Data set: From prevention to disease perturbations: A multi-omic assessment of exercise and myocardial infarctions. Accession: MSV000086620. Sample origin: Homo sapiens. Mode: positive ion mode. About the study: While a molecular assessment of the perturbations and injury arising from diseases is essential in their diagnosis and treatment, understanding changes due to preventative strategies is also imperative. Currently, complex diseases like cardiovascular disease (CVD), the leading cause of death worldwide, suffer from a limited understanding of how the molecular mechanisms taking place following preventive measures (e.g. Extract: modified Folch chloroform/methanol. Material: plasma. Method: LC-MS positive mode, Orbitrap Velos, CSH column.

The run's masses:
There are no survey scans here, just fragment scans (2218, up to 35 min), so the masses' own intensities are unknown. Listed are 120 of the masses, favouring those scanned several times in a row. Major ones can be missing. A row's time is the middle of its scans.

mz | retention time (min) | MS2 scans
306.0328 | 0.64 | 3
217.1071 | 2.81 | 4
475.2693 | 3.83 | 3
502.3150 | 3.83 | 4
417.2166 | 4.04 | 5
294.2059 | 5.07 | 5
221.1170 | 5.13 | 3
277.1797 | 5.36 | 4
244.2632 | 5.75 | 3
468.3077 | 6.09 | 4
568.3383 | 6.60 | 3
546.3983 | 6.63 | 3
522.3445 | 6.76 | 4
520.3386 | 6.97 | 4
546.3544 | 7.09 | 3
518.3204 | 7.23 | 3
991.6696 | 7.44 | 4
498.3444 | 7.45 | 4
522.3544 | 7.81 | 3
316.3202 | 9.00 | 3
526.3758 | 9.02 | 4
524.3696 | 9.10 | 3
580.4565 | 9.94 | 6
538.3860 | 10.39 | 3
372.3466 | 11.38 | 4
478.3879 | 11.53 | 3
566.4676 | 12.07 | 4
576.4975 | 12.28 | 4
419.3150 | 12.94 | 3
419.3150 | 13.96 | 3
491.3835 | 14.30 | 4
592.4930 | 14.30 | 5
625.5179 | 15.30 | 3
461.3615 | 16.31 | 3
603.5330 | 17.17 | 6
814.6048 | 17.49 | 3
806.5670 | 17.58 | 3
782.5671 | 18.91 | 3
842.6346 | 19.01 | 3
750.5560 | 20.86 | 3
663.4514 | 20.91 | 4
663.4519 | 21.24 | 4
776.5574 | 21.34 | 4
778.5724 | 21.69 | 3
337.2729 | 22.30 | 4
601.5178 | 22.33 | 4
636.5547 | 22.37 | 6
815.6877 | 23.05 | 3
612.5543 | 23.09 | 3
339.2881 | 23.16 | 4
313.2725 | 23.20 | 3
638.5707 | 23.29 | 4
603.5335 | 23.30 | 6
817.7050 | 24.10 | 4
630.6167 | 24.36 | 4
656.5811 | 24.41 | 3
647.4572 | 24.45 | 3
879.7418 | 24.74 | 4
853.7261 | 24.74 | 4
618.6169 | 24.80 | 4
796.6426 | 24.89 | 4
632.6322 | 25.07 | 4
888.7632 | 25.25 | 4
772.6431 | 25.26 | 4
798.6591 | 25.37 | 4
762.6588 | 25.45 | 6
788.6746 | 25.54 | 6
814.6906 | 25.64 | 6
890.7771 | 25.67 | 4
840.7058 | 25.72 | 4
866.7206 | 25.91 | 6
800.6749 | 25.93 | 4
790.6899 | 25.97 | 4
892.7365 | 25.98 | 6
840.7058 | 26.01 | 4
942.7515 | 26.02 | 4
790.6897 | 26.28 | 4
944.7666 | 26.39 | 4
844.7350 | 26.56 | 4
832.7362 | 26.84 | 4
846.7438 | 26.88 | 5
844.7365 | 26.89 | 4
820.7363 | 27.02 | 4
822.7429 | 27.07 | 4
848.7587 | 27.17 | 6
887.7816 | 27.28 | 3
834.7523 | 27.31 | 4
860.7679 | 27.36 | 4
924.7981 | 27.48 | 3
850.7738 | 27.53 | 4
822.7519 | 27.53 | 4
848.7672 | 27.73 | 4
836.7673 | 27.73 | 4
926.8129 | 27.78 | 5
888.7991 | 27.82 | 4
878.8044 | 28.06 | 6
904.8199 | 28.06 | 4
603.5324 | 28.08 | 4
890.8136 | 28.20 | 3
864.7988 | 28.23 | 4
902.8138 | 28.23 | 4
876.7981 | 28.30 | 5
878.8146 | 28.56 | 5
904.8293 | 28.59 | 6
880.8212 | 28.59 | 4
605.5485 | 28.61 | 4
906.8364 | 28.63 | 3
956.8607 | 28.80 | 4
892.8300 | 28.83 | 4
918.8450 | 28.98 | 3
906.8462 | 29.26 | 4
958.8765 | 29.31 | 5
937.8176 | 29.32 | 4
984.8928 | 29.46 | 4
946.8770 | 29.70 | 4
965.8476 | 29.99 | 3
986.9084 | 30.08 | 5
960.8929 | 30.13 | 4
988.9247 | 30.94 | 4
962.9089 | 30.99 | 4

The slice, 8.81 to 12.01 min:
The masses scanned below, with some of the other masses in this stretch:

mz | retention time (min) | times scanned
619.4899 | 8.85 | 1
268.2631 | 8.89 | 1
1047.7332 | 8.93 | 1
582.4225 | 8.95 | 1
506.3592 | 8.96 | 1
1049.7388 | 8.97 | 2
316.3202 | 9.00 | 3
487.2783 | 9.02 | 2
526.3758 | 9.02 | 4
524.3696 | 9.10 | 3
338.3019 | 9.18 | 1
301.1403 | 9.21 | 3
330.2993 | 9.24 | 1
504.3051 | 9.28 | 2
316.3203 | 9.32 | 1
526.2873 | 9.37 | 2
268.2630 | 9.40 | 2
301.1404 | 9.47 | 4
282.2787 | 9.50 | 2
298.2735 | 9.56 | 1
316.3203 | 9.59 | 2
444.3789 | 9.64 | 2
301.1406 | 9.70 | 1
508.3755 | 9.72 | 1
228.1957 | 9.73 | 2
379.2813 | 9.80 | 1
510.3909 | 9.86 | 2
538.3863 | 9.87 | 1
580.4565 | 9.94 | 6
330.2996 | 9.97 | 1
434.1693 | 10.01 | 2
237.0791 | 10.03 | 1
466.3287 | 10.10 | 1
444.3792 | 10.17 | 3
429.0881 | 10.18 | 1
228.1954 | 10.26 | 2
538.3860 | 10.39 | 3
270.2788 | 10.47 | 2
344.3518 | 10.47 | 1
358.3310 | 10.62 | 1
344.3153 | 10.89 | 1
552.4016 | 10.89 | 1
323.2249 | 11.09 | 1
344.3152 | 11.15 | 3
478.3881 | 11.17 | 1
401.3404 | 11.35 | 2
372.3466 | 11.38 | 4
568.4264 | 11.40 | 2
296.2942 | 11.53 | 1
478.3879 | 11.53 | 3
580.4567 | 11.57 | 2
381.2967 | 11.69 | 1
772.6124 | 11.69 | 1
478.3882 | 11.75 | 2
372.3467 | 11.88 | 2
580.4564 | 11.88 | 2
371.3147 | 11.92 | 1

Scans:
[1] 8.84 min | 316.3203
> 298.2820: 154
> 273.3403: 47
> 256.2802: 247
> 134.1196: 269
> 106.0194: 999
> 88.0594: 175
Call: Ion formula probably C19H42NO2+. Some main peaks are unassigned, so the spectrum may be mixed.

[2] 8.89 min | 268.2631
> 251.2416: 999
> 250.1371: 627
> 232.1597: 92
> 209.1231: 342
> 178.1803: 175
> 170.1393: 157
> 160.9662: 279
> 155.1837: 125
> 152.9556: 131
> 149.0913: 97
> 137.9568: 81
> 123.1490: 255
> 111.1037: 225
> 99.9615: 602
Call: Ion formula probably C17H34NO+. This scan alone may not settle the call. Some main peaks are unassigned, so the spectrum may be mixed.

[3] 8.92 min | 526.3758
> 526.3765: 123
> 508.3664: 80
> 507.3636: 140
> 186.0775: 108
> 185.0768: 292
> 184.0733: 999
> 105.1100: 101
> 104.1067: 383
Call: Ion formula probably C26H55NO7P+. Estimated probability 0.89. Likely class: Glycerophospholipids. What was isolated is the M+2 isotope of that ion.

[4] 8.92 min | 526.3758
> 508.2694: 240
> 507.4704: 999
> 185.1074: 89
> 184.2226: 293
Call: Ion formula probably C26H55NO7P+. What was isolated is the M+2 isotope of that ion.

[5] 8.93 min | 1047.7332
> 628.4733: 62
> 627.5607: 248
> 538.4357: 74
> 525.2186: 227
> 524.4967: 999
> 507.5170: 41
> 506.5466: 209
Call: Ion formula C52H109N2O14P2+; adduct and structure open. This scan alone may not settle the call. Some main peaks are unassigned, so the spectrum may be mixed.

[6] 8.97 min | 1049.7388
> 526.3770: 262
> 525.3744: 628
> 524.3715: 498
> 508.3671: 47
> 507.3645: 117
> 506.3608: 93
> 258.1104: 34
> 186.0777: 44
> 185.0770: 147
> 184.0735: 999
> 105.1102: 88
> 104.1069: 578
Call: Ion formula probably C52H109N2O14P2+. What was isolated is the M+2 isotope of that ion. Estimated probability 0.86.

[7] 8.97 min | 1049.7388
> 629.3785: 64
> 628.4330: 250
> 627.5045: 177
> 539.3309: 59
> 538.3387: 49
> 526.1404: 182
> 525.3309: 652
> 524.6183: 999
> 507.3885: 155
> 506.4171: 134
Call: Ion formula probably C52H109N2O14P2+. What was isolated is the M+2 isotope of that ion.

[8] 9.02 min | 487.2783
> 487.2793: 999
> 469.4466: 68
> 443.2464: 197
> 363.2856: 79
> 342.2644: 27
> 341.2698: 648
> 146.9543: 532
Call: Ion formula probably C23H45NaO7P+. This scan alone may not settle the call.

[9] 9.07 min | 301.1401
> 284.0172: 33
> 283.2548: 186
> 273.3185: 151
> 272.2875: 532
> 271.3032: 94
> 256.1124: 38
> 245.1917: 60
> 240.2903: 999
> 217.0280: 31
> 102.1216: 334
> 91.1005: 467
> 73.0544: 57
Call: Ion formula C16H22NaO4+; adduct and structure open. Another ion of the same compound would help confirm this. Some main peaks are unassigned, so the spectrum may be mixed.

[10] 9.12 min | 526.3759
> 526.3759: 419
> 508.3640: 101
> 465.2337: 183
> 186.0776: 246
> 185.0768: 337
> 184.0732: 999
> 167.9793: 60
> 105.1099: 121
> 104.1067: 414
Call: Ion formula C26H55NO7P+; adduct and structure open. Estimated probability 0.95. Likely class: Glycerophospholipids. What was isolated is the M+2 isotope of that ion.

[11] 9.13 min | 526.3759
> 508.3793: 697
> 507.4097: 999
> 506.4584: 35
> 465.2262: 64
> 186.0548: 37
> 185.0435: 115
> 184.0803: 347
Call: Ion formula probably C26H55NO7P+. What was isolated is the M+2 isotope of that ion.

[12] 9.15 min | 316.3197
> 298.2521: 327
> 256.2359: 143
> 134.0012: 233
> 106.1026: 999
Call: Ion formula probably C19H42NO2+.

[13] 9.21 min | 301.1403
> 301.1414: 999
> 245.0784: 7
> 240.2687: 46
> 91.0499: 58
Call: Ion formula probably C16H22NaO4+. This scan alone may not settle the call.

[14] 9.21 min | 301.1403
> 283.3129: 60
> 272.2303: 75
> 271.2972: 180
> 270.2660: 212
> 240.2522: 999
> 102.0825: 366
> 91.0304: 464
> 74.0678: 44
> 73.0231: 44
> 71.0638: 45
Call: Ion formula probably C16H22NaO4+. This scan alone may not settle the call. Some main peaks are unassigned, so the spectrum may be mixed.

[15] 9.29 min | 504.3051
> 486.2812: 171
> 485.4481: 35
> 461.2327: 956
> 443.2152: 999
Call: Ion formula C23H48NNaO7P+; adduct and structure open. This scan alone may not settle the call. Some main peaks are unassigned, so the spectrum may be mixed.

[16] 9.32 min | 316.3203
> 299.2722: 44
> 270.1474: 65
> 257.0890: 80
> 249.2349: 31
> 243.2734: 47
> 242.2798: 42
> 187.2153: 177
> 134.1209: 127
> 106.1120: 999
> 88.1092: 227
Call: Ion formula probably C19H42NO2+.

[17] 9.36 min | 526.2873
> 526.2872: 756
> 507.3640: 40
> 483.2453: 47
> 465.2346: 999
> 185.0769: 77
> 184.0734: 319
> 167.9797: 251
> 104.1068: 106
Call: Fragments with one fitting formula: 104.1068 C5H14NO+. Formula candidates: C27H41N3NaO6+, score 0.11. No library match.

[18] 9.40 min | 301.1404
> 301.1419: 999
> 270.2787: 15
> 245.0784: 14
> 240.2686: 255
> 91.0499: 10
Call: Ion formula probably C16H22NaO4+.

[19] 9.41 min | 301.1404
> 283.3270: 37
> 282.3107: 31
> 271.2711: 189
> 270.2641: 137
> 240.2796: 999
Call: Ion formula probably C16H22NaO4+. This scan alone may not settle the call. Some main peaks are unassigned, so the spectrum may be mixed.

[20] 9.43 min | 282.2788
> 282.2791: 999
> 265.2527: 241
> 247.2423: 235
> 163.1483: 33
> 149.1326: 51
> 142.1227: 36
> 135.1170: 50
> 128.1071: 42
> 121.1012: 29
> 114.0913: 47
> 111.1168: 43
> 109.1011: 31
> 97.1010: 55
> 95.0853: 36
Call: Tentatively the lipid FA 18:1 amide (C18H35NO, [M+H]+). Estimated probability 0.58.
Peaks: m/z 282.2791 C18H36NO+ (precursor) | m/z 265.2527 C18H33O+ (loss of NH3) | m/z 247.2423 C18H31+ (loss of H2O + NH3) | m/z 149.1326 C11H17+ | m/z 142.1227 C8H16NO+ | m/z 135.1170 C10H15+ | m/z 128.1071 C7H14NO+ | m/z 121.1012 C9H13+ | m/z 114.0913 C6H12NO+ | m/z 111.1168 C8H15+ | m/z 109.1011 C8H13+ | m/z 97.1010 C7H13+ | m/z 95.0853 C7H11+

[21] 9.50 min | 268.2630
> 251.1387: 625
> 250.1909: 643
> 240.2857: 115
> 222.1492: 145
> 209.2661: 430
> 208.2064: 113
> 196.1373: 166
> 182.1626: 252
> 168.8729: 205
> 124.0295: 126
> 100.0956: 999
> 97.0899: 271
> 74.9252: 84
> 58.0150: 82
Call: Ion formula probably C17H34NO+. This scan alone may not settle the call. Some main peaks are unassigned, so the spectrum may be mixed.

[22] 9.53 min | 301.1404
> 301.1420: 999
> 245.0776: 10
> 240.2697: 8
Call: C16H22NaO4+; most likely C16H22O4 as [M+Na]+. No structure assigned. This scan alone may not settle the call. Estimated probability 0.72.
Peaks: m/z 301.1420 C16H22NaO4+ (precursor) | m/z 245.0776 C12H14NaO4+ (loss of C4H8)
Candidates for C16H22O4 [M+Na]+, with the chance of each: Dibutyl phthalate, CCCCOC(=O)c1ccccc1C(=O)OCCCC (31%) | CC(C)(C)OC(=O)CC(CCc1ccccc1)C(=O)O (7%) | none of these (62%)

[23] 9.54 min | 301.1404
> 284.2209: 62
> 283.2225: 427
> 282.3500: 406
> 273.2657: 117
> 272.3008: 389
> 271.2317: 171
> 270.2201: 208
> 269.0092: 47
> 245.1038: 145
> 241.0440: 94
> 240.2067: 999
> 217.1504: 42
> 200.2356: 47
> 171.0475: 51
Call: Ion formula probably C16H22NaO4+. This scan alone may not settle the call. Some main peaks are unassigned, so the spectrum may be mixed.

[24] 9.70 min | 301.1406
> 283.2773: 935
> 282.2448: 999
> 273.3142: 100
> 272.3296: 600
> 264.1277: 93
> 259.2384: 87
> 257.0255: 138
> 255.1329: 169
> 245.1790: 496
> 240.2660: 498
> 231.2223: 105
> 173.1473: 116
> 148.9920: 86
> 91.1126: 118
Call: Ion formula probably C16H22NaO4+. Another ion of the same compound would help confirm this. Some main peaks are unassigned, so the spectrum may be mixed.

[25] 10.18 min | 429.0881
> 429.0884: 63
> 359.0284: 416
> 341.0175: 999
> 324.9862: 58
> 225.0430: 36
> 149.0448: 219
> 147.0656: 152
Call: Likely siloxane background ion. Estimated probability 0.95.

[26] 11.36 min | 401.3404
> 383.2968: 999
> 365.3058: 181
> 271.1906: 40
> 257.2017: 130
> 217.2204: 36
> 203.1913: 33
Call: Ion formula C27H45O2+; adduct and structure open. This scan alone may not settle the call. Some main peaks are unassigned, so the spectrum may be mixed.

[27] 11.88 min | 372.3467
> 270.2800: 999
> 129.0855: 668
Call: Ion formula probably C22H46NO3+. This scan alone may not settle the call. Estimated probability 0.79.
Peaks: m/z 270.2800 C17H36NO+

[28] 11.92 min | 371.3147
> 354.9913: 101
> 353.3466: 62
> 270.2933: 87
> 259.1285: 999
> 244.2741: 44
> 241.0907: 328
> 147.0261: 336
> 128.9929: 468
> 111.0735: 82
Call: Ion formula C22H43O4+; adduct and structure open. This scan alone may not settle the call. Some main peaks are unassigned, so the spectrum may be mixed.

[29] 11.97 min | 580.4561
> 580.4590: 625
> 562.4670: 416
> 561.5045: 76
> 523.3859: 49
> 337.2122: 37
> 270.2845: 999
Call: Ion formula probably C34H62NO6+. This scan alone may not settle the call. Some main peaks are unassigned, so the spectrum may be mixed.

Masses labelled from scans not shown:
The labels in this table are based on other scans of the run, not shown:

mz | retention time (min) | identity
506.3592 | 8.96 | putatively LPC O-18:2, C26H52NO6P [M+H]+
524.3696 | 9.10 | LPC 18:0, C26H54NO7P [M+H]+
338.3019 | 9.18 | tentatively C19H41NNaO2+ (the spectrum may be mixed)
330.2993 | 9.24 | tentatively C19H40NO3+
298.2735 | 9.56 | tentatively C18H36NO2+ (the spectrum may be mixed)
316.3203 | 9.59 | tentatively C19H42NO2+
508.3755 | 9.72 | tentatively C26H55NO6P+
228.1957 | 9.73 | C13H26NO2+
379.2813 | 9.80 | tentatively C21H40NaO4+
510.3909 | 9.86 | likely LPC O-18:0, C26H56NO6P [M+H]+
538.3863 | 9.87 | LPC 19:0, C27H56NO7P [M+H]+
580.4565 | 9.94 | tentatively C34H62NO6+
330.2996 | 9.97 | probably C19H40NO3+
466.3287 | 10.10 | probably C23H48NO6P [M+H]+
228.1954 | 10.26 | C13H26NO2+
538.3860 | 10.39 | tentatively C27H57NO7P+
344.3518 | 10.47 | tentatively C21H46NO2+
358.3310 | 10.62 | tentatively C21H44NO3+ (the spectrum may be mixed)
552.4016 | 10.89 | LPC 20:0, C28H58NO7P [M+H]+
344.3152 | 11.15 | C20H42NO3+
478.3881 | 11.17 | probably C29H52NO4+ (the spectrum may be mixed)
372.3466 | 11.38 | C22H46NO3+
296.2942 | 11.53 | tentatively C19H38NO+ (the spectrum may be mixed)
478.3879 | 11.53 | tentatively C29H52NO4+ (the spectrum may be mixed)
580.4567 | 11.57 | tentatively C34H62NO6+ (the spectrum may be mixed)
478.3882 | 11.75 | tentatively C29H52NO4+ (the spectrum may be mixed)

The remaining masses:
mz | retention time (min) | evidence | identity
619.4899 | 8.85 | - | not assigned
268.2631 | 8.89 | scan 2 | tentatively C17H34NO+ (the spectrum may be mixed)
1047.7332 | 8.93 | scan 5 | probably C52H109N2O14P2+ (the spectrum may be mixed)
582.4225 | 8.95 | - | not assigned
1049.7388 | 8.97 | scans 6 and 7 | perhaps an isotope peak of C52H109N2O14P2+
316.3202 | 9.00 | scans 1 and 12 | tentatively C19H42NO2+ (the spectrum may be mixed)
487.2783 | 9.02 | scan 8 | tentatively C23H45NaO7P+
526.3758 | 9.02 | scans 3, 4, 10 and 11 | perhaps an isotope peak of C26H55NO7P+
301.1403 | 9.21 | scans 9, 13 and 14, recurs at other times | probably C16H22NaO4+ (the spectrum may be mixed) (perhaps background, or a peak's tail)
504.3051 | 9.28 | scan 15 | probably C23H48NNaO7P+ (the spectrum may be mixed)
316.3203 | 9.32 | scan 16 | tentatively C19H42NO2+
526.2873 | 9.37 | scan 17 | not assigned
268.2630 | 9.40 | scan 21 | tentatively C17H34NO+ (the spectrum may be mixed)
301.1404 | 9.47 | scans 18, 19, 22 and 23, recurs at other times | probably C16H22O4 [M+Na]+ (perhaps background, or a peak's tail)
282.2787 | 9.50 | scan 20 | tentatively FA 18:1 amide, C18H35NO [M+H]+, usually a lab contaminant
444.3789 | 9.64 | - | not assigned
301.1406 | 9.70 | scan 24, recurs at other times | tentatively C16H22NaO4+ (the spectrum may be mixed) (perhaps background, or a peak's tail)
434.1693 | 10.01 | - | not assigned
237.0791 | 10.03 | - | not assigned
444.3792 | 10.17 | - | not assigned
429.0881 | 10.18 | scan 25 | probably a siloxane background ion
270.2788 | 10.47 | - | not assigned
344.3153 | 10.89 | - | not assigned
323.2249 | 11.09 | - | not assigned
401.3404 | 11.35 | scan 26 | probably C27H45O2+ (the spectrum may be mixed)
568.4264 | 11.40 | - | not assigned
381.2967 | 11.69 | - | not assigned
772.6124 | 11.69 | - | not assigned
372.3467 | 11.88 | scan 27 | tentatively C22H46NO3+
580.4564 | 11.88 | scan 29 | tentatively C34H62NO6+ (the spectrum may be mixed)
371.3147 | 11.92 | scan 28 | probably C22H43O4+ (the spectrum may be mixed)